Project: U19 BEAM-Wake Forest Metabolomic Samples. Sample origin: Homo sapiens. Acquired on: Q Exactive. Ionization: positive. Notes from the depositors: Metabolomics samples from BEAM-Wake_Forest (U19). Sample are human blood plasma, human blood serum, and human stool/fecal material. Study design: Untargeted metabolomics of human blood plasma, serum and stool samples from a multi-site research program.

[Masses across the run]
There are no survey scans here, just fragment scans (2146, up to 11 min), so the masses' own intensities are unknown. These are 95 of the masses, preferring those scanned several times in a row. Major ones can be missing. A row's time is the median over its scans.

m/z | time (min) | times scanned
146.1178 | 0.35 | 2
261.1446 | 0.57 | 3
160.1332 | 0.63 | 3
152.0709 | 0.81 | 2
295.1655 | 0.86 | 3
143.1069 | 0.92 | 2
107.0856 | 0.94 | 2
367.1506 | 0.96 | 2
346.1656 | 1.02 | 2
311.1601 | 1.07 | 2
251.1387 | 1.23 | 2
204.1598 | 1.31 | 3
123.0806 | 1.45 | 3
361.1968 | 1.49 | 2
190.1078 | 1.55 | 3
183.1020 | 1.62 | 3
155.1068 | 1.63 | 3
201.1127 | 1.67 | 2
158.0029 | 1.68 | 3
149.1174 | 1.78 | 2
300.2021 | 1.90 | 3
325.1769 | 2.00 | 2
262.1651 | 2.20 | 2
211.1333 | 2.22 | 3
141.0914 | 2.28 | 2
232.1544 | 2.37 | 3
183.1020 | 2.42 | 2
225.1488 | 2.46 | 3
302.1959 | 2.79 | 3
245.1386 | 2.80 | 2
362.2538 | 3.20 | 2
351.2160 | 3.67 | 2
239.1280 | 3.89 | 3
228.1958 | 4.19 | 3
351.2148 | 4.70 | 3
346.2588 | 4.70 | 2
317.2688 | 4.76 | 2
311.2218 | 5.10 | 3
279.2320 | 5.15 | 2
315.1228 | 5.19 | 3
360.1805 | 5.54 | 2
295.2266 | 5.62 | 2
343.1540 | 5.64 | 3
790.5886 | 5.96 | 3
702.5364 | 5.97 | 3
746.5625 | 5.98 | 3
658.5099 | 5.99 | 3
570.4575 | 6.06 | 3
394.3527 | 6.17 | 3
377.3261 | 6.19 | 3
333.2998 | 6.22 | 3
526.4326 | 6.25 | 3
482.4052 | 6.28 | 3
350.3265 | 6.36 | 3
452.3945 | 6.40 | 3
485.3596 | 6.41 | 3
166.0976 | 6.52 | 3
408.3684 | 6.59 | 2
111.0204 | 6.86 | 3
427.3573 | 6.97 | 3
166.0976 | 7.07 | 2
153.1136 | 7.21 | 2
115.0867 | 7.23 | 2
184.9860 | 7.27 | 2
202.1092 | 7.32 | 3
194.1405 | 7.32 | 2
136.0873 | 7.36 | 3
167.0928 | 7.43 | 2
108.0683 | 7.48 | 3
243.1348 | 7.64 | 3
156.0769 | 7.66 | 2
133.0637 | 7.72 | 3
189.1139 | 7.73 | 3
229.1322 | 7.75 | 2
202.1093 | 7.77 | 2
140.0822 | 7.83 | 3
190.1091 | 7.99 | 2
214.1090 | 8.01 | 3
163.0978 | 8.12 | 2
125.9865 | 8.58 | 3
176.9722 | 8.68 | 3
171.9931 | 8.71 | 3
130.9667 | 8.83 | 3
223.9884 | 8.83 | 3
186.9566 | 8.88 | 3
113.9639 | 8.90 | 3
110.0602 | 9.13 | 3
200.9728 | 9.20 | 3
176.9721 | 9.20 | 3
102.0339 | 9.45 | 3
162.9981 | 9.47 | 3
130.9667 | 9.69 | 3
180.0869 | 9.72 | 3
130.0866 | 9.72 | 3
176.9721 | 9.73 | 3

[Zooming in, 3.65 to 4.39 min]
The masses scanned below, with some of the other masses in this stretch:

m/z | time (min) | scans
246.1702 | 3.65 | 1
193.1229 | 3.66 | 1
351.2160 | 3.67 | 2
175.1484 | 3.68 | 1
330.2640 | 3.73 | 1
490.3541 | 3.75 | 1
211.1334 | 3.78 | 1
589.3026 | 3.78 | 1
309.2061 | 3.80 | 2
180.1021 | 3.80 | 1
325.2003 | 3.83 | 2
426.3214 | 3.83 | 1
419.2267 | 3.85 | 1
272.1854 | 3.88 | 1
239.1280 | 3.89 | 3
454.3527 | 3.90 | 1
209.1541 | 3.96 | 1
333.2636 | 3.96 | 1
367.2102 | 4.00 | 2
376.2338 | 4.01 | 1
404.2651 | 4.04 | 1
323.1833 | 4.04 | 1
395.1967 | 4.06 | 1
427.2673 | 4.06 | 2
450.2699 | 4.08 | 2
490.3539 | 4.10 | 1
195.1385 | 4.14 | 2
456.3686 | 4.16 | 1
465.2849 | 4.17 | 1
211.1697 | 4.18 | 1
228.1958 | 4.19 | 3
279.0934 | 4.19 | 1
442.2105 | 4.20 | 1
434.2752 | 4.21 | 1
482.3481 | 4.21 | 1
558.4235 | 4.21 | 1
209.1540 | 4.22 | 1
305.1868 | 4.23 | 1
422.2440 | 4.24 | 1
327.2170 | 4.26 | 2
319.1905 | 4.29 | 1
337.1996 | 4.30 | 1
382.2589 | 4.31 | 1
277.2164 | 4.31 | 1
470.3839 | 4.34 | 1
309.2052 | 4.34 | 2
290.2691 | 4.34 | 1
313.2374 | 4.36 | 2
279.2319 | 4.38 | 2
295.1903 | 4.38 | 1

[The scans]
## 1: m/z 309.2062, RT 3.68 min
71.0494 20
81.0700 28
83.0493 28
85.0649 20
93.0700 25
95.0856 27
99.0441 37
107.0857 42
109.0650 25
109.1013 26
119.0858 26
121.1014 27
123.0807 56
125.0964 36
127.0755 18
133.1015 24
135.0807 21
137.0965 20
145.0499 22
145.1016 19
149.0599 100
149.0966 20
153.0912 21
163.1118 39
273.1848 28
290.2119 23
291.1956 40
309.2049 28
The ion is C18H29O4+.
Peaks:
- 309.2049 = precursor
- 291.1956 = C18H27O3+ (H2O lost)
- 273.1848 = C18H25O2+ (2 H2O lost)
- 163.1118 = C11H15O+
- 153.0912 = C9H13O2+
- 149.0966 = C10H13O+
- 149.0599 = C9H9O2+
- 145.1016 = C11H13+
- 145.0499 = C6H9O4+
- 137.0965 = C9H13O+
- 135.0807 = C9H11O+
- 133.1015 = C10H13+
- 127.0755 = C7H11O2+
- 125.0964 = C8H13O+
- 123.0807 = C8H11O+
- 121.1014 = C9H13+
- 119.0858 = C9H11+
- 109.1013 = C8H13+
- 109.0650 = C7H9O+
- 107.0857 = C8H11+
- 99.0441 = C5H7O2+
- 95.0856 = C7H11+
- 93.0700 = C7H9+
- 85.0649 = C5H9O+
- 83.0493 = C5H7O+
- 81.0700 = C6H9+
- 71.0494 = C4H7O+

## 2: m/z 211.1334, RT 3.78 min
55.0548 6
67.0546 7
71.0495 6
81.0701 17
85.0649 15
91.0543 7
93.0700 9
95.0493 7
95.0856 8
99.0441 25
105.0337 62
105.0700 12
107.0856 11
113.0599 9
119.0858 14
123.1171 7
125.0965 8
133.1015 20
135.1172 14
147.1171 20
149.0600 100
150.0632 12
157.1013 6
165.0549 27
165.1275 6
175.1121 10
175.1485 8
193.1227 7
Ion C12H19O3+, likely [M+H]+ of C12H18O3; structure open.
Peaks:
- 193.1227 = C12H17O2+ (H2O lost)
- 175.1121 = C12H15O+ (2 H2O lost)
- 165.1275 = C11H17O+ (CH2O2 lost)
- 157.1013 = C12H13+ (3 H2O lost)
- 149.0600 = C9H9O2+
- 147.1171 = C11H15+ (CH2O2 + H2O lost)
- 135.1172 = C10H15+ (C2H4O3 lost)
- 133.1015 = C10H13+ (C2H6O3 lost)
- 125.0965 = C8H13O+ (C4H6O2 lost)
- 123.1171 = C9H15+ (C3H4O3 lost)
- 119.0858 = C9H11+ (C3H8O3 lost)
- 113.0599 = C6H9O2+ (C6H10O lost)
- 107.0856 = C8H11+
- 105.0700 = C8H9+
- 105.0337 = C7H5O+
- 99.0441 = C5H7O2+
- 95.0856 = C7H11+
- 95.0493 = C6H7O+
- 93.0700 = C7H9+
- 91.0543 = C7H7+
- 85.0649 = C5H9O+
- 81.0701 = C6H9+
- 71.0495 = C4H7O+
- 67.0546 = C5H7+
- 55.0548 = C4H7+

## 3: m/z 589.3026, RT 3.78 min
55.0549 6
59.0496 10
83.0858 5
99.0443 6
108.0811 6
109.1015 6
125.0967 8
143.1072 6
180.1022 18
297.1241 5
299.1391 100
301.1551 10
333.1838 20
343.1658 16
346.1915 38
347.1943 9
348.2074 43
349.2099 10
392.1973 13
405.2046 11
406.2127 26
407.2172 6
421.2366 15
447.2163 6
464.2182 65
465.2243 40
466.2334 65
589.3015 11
Ion C33H41N4O6+, likely [M+H]+ of C33H40N4O6; structure open.
Peaks:
- 589.3015 = precursor
- 466.2334 = C26H32N3O5+
- 464.2182 = C26H30N3O5+
- 447.2163 = C28H31O5+
- 406.2127 = C24H28N3O3+
- 405.2046 = C24H27N3O3+•
- 392.1973 = C23H26N3O3+
- 348.2074 = C22H26N3O+
- 346.1915 = C22H24N3O+
- 343.1658 = C19H23N2O4+
- 333.1838 = C21H23N3O+•
- 301.1551 = C17H21N2O3+
- 299.1391 = C17H19N2O3+
- 297.1241 = C17H17N2O3+
- 180.1022 = C10H14NO2+
- 143.1072 = C8H15O2+
- 125.0967 = C8H13O+
- 109.1015 = C8H13+
- 108.0811 = C7H10N+
- 99.0443 = C5H7O2+
- 83.0858 = C6H11+
- 59.0496 = C3H7O+
- 55.0549 = C4H7+

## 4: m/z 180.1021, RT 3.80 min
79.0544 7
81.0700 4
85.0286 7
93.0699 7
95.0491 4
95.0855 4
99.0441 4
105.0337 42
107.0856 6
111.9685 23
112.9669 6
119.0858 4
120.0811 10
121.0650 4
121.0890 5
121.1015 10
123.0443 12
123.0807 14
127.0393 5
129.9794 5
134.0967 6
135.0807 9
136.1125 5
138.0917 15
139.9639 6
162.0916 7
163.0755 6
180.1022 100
The ion is C10H14NO2+.
Peaks:
- 180.1022 = precursor
- 163.0755 = C10H11O2+ (NH3 lost)
- 162.0916 = C10H12NO+ (H2O lost)
- 138.0917 = C8H12NO+ (C2H2O lost)
- 136.1125 = C9H14N+ (CO2 lost)
- 135.0807 = C9H11O+ (CH3NO lost)
- 134.0967 = C9H12N+ (CH2O2 lost)
- 123.0807 = C8H11O+ (C2H3NO lost)
- 123.0443 = C7H7O2+ (C3H7N lost)
- 121.1015 = C9H13+ (CHNO2 lost)
- 121.0890 = C8H11N+•
- 121.0650 = C8H9O+ (C2H5NO lost)
- 120.0811 = C8H10N+ (C2H4O2 lost)
- 119.0858 = C9H11+ (CH3NO2 lost)
- 107.0856 = C8H11+ (C2H3NO2 lost)
- 105.0337 = C7H5O+ (C3H9NO lost)
- 99.0441 = C5H7O2+ (C5H7N lost)
- 95.0855 = C7H11+ (C3H3NO2 lost)
- 95.0491 = C6H7O+ (C4H7NO lost)
- 93.0699 = C7H9+ (C3H5NO2 lost)
- 85.0286 = C4H5O2+ (C6H9N lost)
- 81.0700 = C6H9+ (C4H5NO2 lost)
- 79.0544 = C6H7+

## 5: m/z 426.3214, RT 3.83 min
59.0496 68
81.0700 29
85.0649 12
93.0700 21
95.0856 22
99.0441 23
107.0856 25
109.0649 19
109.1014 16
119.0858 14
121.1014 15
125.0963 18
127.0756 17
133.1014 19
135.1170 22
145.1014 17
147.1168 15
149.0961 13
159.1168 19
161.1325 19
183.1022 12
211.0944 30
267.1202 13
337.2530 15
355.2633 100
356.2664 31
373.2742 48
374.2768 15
Ion C24H44NO5+, likely [M+NH4]+ of C24H40O5; structure open.
Peaks:
- 373.2742 = C24H37O3+ (2 H2O + NH3 lost)
- 355.2633 = C24H35O2+
- 337.2530 = C24H33O+
- 183.1022 = C10H15O3+
- 161.1325 = C12H17+
- 159.1168 = C12H15+
- 149.0961 = C10H13O+
- 147.1168 = C11H15+
- 145.1014 = C11H13+
- 135.1170 = C10H15+
- 133.1014 = C10H13+
- 127.0756 = C7H11O2+
- 125.0963 = C8H13O+
- 121.1014 = C9H13+
- 119.0858 = C9H11+
- 109.1014 = C8H13+
- 109.0649 = C7H9O+
- 107.0856 = C8H11+
- 99.0441 = C5H7O2+
- 95.0856 = C7H11+
- 93.0700 = C7H9+
- 85.0649 = C5H9O+
- 81.0700 = C6H9+
- 59.0496 = C3H7O+
Structure candidates for C24H40O5 [M+NH4]+, most likely first:
- avicholic acid, CC(CCC(=O)O)C1C(O)CC2C3C(O)CC4CC(O)CCC4(C)C3CCC21C 0.05
- 3beta,5alpha,6beta-Trihydroxycholan-24-oic Acid, CC(CCC(=O)O)C1CCC2C3CC(O)C4(O)CC(O)CCC4(C)C3CCC12C 0.04
- 6a,12a-Dihydroxylithocholic acid, CC(CCC(=O)O)C1CCC2C3CC(O)C4CC(O)CCC4(C)C3CC(O)C12C 0.04
- cholic acid, CC(CCC(=O)O)C1CCC2C3C(O)CC4CC(O)CCC4(C)C3CC(O)C12C 0.04
- CC(CCC(=O)O)C1C(O)CC2C3C(O)CC4CCCCC4(C)C3CC(O)C21C 0.03
- something else 0.80

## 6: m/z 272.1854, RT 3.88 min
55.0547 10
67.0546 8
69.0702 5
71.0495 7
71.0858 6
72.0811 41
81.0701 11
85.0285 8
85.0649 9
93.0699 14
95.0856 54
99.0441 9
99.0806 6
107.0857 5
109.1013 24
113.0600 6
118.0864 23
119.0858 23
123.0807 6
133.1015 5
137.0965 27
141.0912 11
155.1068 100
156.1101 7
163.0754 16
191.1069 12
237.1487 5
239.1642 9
The ion is C14H26NO4+. Class: Carboxylic acids and derivatives.
Peaks:
- 237.1487 = C14H21O3+ (H2O + NH3 lost)
- 191.1069 = C12H15O2+
- 155.1068 = C9H15O2+
- 141.0912 = C8H13O2+
- 137.0965 = C9H13O+
- 133.1015 = C10H13+
- 123.0807 = C8H11O+
- 119.0858 = C9H11+
- 118.0864 = C5H12NO2+
- 113.0600 = C6H9O2+
- 109.1013 = C8H13+
- 107.0857 = C8H11+
- 99.0806 = C6H11O+
- 99.0441 = C5H7O2+
- 95.0856 = C7H11+
- 93.0699 = C7H9+
- 85.0649 = C5H9O+
- 85.0285 = C4H5O2+
- 81.0701 = C6H9+
- 72.0811 = C4H10N+
- 71.0858 = C5H11+
- 71.0495 = C4H7O+
- 69.0702 = C5H9+
- 67.0546 = C5H7+
- 55.0547 = C4H7+

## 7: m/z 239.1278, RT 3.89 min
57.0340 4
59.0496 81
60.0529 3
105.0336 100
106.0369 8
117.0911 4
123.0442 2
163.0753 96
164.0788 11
Ion C13H19O4+, likely [M+H]+ of C13H18O4; structure open.
Peaks:
- 163.0753 = C10H11O2+ (C3H8O2 lost)
- 105.0336 = C7H5O+
- 59.0496 = C3H7O+
- 57.0340 = C3H5O+
Structure candidates for C13H18O4 [M+H]+, most likely first:
- 1-(1-hydroxypropan-2-yloxy)propan-2-yl benzoate, CC(CO)OCC(C)OC(=O)c1ccccc1 0.05
- 3-(3-hydroxypropoxy)propyl benzoate, O=C(OCCCOCCCO)c1ccccc1 0.04
- 1-(2-hydroxypropoxy)propan-2-yl benzoate, CC(O)COCC(C)OC(=O)c1ccccc1 0.03
- something else 0.88

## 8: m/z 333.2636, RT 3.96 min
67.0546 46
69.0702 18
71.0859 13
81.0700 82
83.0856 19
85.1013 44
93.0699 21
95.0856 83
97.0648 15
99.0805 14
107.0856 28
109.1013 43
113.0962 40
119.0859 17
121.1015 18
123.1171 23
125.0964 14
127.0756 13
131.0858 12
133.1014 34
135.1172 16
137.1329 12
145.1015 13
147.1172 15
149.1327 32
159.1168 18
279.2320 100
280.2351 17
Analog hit: FA 18:1;O2 | [M+H]+ | delta +18.0106 | +H2O. That gives C18H37O5+. Reads as water added: a hydrated form, or a less dehydrated ion of the same compound. Treat the relationship as a lead only.
Peaks:
- 279.2320 = C18H31O2+ (3 H2O lost)
- 149.1327 = C11H17+
- 147.1172 = C11H15+
- 145.1015 = C11H13+
- 137.1329 = C10H17+
- 135.1172 = C10H15+
- 133.1014 = C10H13+
- 125.0964 = C8H13O+
- 123.1171 = C9H15+
- 121.1015 = C9H13+
- 119.0859 = C9H11+
- 113.0962 = C7H13O+
- 109.1013 = C8H13+
- 107.0856 = C8H11+
- 99.0805 = C6H11O+
- 97.0648 = C6H9O+
- 95.0856 = C7H11+
- 93.0699 = C7H9+
- 85.1013 = C6H13+
- 83.0856 = C6H11+
- 81.0700 = C6H9+
- 71.0859 = C5H11+
- 69.0702 = C5H9+
- 67.0546 = C5H7+

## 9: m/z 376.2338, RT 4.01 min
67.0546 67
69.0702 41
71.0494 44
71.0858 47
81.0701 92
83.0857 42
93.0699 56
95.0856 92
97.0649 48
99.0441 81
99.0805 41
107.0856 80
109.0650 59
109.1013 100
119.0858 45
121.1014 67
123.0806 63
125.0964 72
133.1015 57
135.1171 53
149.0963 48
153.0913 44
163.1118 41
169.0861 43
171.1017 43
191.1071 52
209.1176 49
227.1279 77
Best ion formula, uncertain: C18H34NO7+. A better scan would help confirm this.
Peaks:
- 227.1279 = C12H19O4+
- 191.1071 = C12H15O2+
- 171.1017 = C9H15O3+
- 169.0861 = C9H13O3+
- 163.1118 = C11H15O+
- 153.0913 = C9H13O2+
- 149.0963 = C10H13O+
- 135.1171 = C10H15+
- 133.1015 = C10H13+
- 125.0964 = C8H13O+
- 123.0806 = C8H11O+
- 121.1014 = C9H13+
- 119.0858 = C9H11+
- 109.1013 = C8H13+
- 109.0650 = C7H9O+
- 107.0856 = C8H11+
- 99.0805 = C6H11O+
- 99.0441 = C5H7O2+
- 97.0649 = C6H9O+
- 95.0856 = C7H11+
- 93.0699 = C7H9+
- 83.0857 = C6H11+
- 81.0701 = C6H9+
- 71.0858 = C5H11+
- 71.0494 = C4H7O+
- 69.0702 = C5H9+
- 67.0546 = C5H7+

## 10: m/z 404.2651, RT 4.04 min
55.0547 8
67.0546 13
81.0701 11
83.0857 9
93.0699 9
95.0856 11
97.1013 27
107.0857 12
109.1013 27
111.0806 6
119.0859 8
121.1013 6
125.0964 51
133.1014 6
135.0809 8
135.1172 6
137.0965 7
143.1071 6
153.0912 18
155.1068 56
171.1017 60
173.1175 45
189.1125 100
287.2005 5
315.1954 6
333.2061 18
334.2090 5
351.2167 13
Ion C20H38NO7+, likely [M+NH4]+ of C20H34O7; structure open.
Peaks:
- 351.2167 = C20H31O5+ (2 H2O + NH3 lost)
- 333.2061 = C20H29O4+
- 315.1954 = C20H27O3+
- 287.2005 = C19H27O2+
- 189.1125 = C9H17O4+
- 173.1175 = C9H17O3+
- 171.1017 = C9H15O3+
- 155.1068 = C9H15O2+
- 153.0912 = C9H13O2+
- 143.1071 = C8H15O2+
- 137.0965 = C9H13O+
- 135.1172 = C10H15+
- 135.0809 = C9H11O+
- 133.1014 = C10H13+
- 125.0964 = C8H13O+
- 121.1013 = C9H13+
- 119.0859 = C9H11+
- 111.0806 = C7H11O+
- 109.1013 = C8H13+
- 107.0857 = C8H11+
- 97.1013 = C7H13+
- 95.0856 = C7H11+
- 93.0699 = C7H9+
- 83.0857 = C6H11+
- 81.0701 = C6H9+
- 67.0546 = C5H7+
- 55.0547 = C4H7+

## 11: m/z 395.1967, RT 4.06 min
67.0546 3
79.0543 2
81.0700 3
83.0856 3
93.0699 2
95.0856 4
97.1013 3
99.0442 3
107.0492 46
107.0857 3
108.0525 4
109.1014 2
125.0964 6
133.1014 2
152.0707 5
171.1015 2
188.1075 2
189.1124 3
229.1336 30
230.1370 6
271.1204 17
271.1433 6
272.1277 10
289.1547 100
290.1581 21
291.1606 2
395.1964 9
Ion C23H27N2O4+, likely [M+H]+ of C23H26N2O4; structure open.
Peaks:
- 395.1964 = precursor
- 289.1547 = C16H21N2O3+
- 272.1277 = C16H18NO3+
- 271.1204 = C16H17NO3+•
- 229.1336 = C14H17N2O+
- 152.0707 = C8H10NO2+
- 125.0964 = C8H13O+
- 107.0492 = C7H7O+

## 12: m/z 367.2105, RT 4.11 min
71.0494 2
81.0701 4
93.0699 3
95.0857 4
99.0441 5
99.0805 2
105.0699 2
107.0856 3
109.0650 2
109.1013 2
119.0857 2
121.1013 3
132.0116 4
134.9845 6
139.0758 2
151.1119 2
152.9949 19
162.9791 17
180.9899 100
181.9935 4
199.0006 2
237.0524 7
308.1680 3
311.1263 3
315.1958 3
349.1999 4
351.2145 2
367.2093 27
Best ion formula, uncertain: C18H32NaO6+. A better scan would help confirm this.

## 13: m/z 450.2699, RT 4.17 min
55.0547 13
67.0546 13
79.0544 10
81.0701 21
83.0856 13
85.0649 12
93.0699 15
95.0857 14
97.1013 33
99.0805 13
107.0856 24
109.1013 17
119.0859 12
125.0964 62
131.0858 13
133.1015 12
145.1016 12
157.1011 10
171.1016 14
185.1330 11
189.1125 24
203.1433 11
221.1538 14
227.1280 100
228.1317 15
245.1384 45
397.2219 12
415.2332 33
Best ion formula, uncertain: C21H40NO9+.
Peaks:
- 415.2332 = C21H35O8+ (H2O + NH3 lost)
- 397.2219 = C21H33O7+ (2 H2O + NH3 lost)
- 245.1384 = C12H21O5+
- 227.1280 = C12H19O4+
- 221.1538 = C14H21O2+
- 203.1433 = C14H19O+
- 189.1125 = C9H17O4+
- 185.1330 = C14H17+
- 171.1016 = C9H15O3+
- 157.1011 = C12H13+
- 145.1016 = C11H13+
- 133.1015 = C10H13+
- 131.0858 = C10H11+
- 125.0964 = C8H13O+
- 119.0859 = C9H11+
- 109.1013 = C8H13+
- 107.0856 = C8H11+
- 99.0805 = C6H11O+
- 97.1013 = C7H13+
- 95.0857 = C7H11+
- 93.0699 = C7H9+
- 85.0649 = C5H9O+
- 83.0856 = C6H11+
- 81.0701 = C6H9+
- 79.0544 = C6H7+
- 67.0546 = C5H7+
- 55.0547 = C4H7+

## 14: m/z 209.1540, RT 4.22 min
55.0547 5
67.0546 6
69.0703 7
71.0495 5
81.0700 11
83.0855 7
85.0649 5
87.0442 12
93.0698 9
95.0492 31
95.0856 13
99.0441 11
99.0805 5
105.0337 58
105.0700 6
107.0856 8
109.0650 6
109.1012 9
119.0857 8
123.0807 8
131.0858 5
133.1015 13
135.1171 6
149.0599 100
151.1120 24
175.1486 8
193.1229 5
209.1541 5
Best ion formula, uncertain: C13H21O2+.
Peaks:
- 209.1541 = precursor
- 193.1229 = C12H17O2+ (CH4 lost)
- 151.1120 = C10H15O+ (C3H6O lost)
- 135.1171 = C10H15+ (C3H6O2 lost)
- 133.1015 = C10H13+ (C3H8O2 lost)
- 131.0858 = C10H11+
- 123.0807 = C8H11O+ (C5H10O lost)
- 119.0857 = C9H11+ (C4H10O2 lost)
- 109.1012 = C8H13+
- 109.0650 = C7H9O+
- 107.0856 = C8H11+
- 105.0700 = C8H9+
- 105.0337 = C7H5O+
- 99.0805 = C6H11O+
- 99.0441 = C5H7O2+
- 95.0856 = C7H11+
- 95.0492 = C6H7O+
- 93.0698 = C7H9+
- 87.0442 = C4H7O2+
- 85.0649 = C5H9O+
- 83.0855 = C6H11+
- 81.0700 = C6H9+
- 71.0495 = C4H7O+
- 69.0703 = C5H9+
- 67.0546 = C5H7+
- 55.0547 = C4H7+

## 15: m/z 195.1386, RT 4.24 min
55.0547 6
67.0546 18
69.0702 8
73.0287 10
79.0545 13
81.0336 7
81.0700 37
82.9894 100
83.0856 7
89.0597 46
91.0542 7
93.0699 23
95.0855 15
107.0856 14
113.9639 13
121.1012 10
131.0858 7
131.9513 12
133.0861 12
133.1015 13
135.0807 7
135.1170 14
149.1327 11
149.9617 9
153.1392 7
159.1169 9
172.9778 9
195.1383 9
The ion is C12H19O2+.
Peaks:
- 195.1383 = precursor
- 159.1169 = C12H15+ (2 H2O lost)
- 149.1327 = C11H17+ (CH2O2 lost)
- 135.1170 = C10H15+ (C2H4O2 lost)
- 135.0807 = C9H11O+ (C3H8O lost)
- 133.1015 = C10H13+ (C2H6O2 lost)
- 131.0858 = C10H11+
- 121.1012 = C9H13+ (C3H6O2 lost)
- 107.0856 = C8H11+ (C4H8O2 lost)
- 95.0855 = C7H11+
- 93.0699 = C7H9+
- 91.0542 = C7H7+
- 83.0856 = C6H11+
- 81.0700 = C6H9+
- 81.0336 = C5H5O+
- 79.0545 = C6H7+
- 73.0287 = C3H5O2+
- 69.0702 = C5H9+
- 67.0546 = C5H7+
- 55.0547 = C4H7+

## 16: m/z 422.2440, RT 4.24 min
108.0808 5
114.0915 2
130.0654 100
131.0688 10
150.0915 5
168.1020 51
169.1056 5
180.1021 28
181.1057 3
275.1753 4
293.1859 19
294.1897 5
Ion C25H32N3O3+, likely [M+H]+ of C25H31N3O3; structure open.
Peaks:
- 293.1859 = C16H25N2O3+
- 275.1753 = C16H23N2O2+
- 180.1021 = C10H14NO2+
- 168.1020 = C9H14NO2+
- 150.0915 = C9H12NO+
- 130.0654 = C9H8N+
- 108.0808 = C7H10N+

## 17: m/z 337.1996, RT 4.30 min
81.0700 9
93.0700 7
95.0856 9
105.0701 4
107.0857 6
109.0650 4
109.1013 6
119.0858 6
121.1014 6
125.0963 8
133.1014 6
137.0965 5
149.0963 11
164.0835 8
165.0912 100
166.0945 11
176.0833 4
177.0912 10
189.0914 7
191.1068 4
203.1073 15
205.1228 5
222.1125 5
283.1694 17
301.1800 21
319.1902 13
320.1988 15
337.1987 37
Ion C19H29O5+, likely [M+H]+ of C19H28O5; structure open.
Peaks:
- 337.1987 = precursor
- 320.1988 = C19H28O4+•
- 319.1902 = C19H27O4+ (H2O lost)
- 301.1800 = C19H25O3+ (2 H2O lost)
- 283.1694 = C19H23O2+ (3 H2O lost)
- 205.1228 = C13H17O2+
- 203.1073 = C13H15O2+
- 191.1068 = C12H15O2+
- 189.0914 = C12H13O2+
- 177.0912 = C11H13O2+
- 165.0912 = C10H13O2+
- 149.0963 = C10H13O+
- 137.0965 = C9H13O+
- 133.1014 = C10H13+
- 125.0963 = C8H13O+
- 121.1014 = C9H13+
- 119.0858 = C9H11+
- 109.1013 = C8H13+
- 109.0650 = C7H9O+
- 107.0857 = C8H11+
- 105.0701 = C8H9+
- 95.0856 = C7H11+
- 93.0700 = C7H9+
- 81.0700 = C6H9+

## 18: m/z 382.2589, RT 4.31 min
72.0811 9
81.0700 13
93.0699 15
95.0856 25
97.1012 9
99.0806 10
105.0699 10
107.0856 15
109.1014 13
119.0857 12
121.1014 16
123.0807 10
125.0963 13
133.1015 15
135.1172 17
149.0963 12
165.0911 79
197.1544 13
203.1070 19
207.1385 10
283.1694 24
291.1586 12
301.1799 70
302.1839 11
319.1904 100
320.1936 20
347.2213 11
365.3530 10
Ion C21H36NO5+, likely [M+NH4]+ of C21H32O5; structure open. Class: Benzopyrans.
Peaks:
- 347.2213 = C21H31O4+ (H2O + NH3 lost)
- 319.1904 = C19H27O4+
- 301.1799 = C19H25O3+
- 283.1694 = C19H23O2+
- 207.1385 = C13H19O2+
- 203.1070 = C13H15O2+
- 197.1544 = C12H21O2+
- 165.0911 = C10H13O2+
- 149.0963 = C10H13O+
- 135.1172 = C10H15+
- 133.1015 = C10H13+
- 125.0963 = C8H13O+
- 123.0807 = C8H11O+
- 121.1014 = C9H13+
- 119.0857 = C9H11+
- 109.1014 = C8H13+
- 107.0856 = C8H11+
- 105.0699 = C8H9+
- 99.0806 = C6H11O+
- 97.1012 = C7H13+
- 95.0856 = C7H11+
- 93.0699 = C7H9+
- 81.0700 = C6H9+

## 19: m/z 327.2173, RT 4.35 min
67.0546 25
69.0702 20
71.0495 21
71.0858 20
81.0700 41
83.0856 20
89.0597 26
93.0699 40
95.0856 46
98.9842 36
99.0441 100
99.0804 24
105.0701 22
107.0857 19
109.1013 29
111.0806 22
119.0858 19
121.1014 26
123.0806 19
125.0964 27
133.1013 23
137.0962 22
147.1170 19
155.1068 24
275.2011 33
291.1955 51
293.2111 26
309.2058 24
Ion C18H31O5+, likely [M+H]+ of C18H30O5; structure open.
Peaks:
- 309.2058 = C18H29O4+ (H2O lost)
- 291.1955 = C18H27O3+ (2 H2O lost)
- 155.1068 = C9H15O2+
- 147.1170 = C11H15+
- 137.0962 = C9H13O+
- 133.1013 = C10H13+
- 125.0964 = C8H13O+
- 123.0806 = C8H11O+
- 121.1014 = C9H13+
- 119.0858 = C9H11+
- 111.0806 = C7H11O+
- 109.1013 = C8H13+
- 107.0857 = C8H11+
- 105.0701 = C8H9+
- 99.0804 = C6H11O+
- 99.0441 = C5H7O2+
- 95.0856 = C7H11+
- 93.0699 = C7H9+
- 83.0856 = C6H11+
- 81.0700 = C6H9+
- 71.0858 = C5H11+
- 71.0495 = C4H7O+
- 69.0702 = C5H9+
- 67.0546 = C5H7+

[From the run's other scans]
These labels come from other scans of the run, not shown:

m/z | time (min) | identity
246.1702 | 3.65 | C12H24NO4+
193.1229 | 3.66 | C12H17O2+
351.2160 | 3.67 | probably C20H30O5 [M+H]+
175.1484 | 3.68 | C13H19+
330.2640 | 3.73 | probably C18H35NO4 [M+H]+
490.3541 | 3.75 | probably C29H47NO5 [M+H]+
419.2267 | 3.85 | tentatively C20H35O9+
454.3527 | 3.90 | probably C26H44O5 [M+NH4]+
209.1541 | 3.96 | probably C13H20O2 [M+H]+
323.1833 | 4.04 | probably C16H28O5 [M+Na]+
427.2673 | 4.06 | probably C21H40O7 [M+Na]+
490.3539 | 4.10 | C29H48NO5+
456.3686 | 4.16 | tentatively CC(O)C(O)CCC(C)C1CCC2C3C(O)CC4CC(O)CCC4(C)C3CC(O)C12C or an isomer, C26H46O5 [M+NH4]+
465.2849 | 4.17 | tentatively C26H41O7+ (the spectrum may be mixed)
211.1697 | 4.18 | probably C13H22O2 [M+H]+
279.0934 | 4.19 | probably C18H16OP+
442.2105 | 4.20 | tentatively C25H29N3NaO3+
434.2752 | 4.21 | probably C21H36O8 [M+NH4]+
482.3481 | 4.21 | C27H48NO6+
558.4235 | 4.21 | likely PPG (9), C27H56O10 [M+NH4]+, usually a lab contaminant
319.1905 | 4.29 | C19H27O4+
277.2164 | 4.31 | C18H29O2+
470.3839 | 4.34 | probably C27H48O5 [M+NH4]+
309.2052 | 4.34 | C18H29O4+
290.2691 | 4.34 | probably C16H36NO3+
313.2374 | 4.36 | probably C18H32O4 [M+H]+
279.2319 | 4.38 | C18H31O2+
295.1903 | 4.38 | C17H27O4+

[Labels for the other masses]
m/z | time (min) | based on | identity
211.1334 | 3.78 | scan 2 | probably C12H18O3 [M+H]+
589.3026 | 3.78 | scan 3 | probably C33H40N4O6 [M+H]+
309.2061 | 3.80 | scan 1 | C18H29O4+
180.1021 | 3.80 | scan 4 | C10H14NO2+
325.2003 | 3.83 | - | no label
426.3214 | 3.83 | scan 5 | probably C24H40O5 [M+NH4]+
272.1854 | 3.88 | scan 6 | C14H26NO4+
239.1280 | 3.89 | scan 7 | probably C13H18O4 [M+H]+
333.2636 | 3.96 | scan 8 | C18H37O5+
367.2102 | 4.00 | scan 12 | tentatively C18H32NaO6+
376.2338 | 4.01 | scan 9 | tentatively C18H34NO7+
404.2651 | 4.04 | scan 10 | probably C20H34O7 [M+NH4]+
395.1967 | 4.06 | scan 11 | probably C23H26N2O4 [M+H]+
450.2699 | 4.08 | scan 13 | tentatively C21H40NO9+
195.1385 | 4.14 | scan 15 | C12H19O2+
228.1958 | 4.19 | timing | probably [M+NH4]+ of the molecule that gives 211.1697 (C13H22O2)
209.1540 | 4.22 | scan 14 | tentatively C13H21O2+
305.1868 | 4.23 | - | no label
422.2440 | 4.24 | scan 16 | probably C25H31N3O3 [M+H]+
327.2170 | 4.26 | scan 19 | probably C18H30O5 [M+H]+
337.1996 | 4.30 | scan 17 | probably C19H28O5 [M+H]+
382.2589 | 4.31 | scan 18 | probably C21H32O5 [M+NH4]+

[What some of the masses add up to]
- At 4.18 min, 2 masses probably come from one molecule, C13H22O2: 211.1697 [M+H]+ and 228.1958 [M+NH4]+.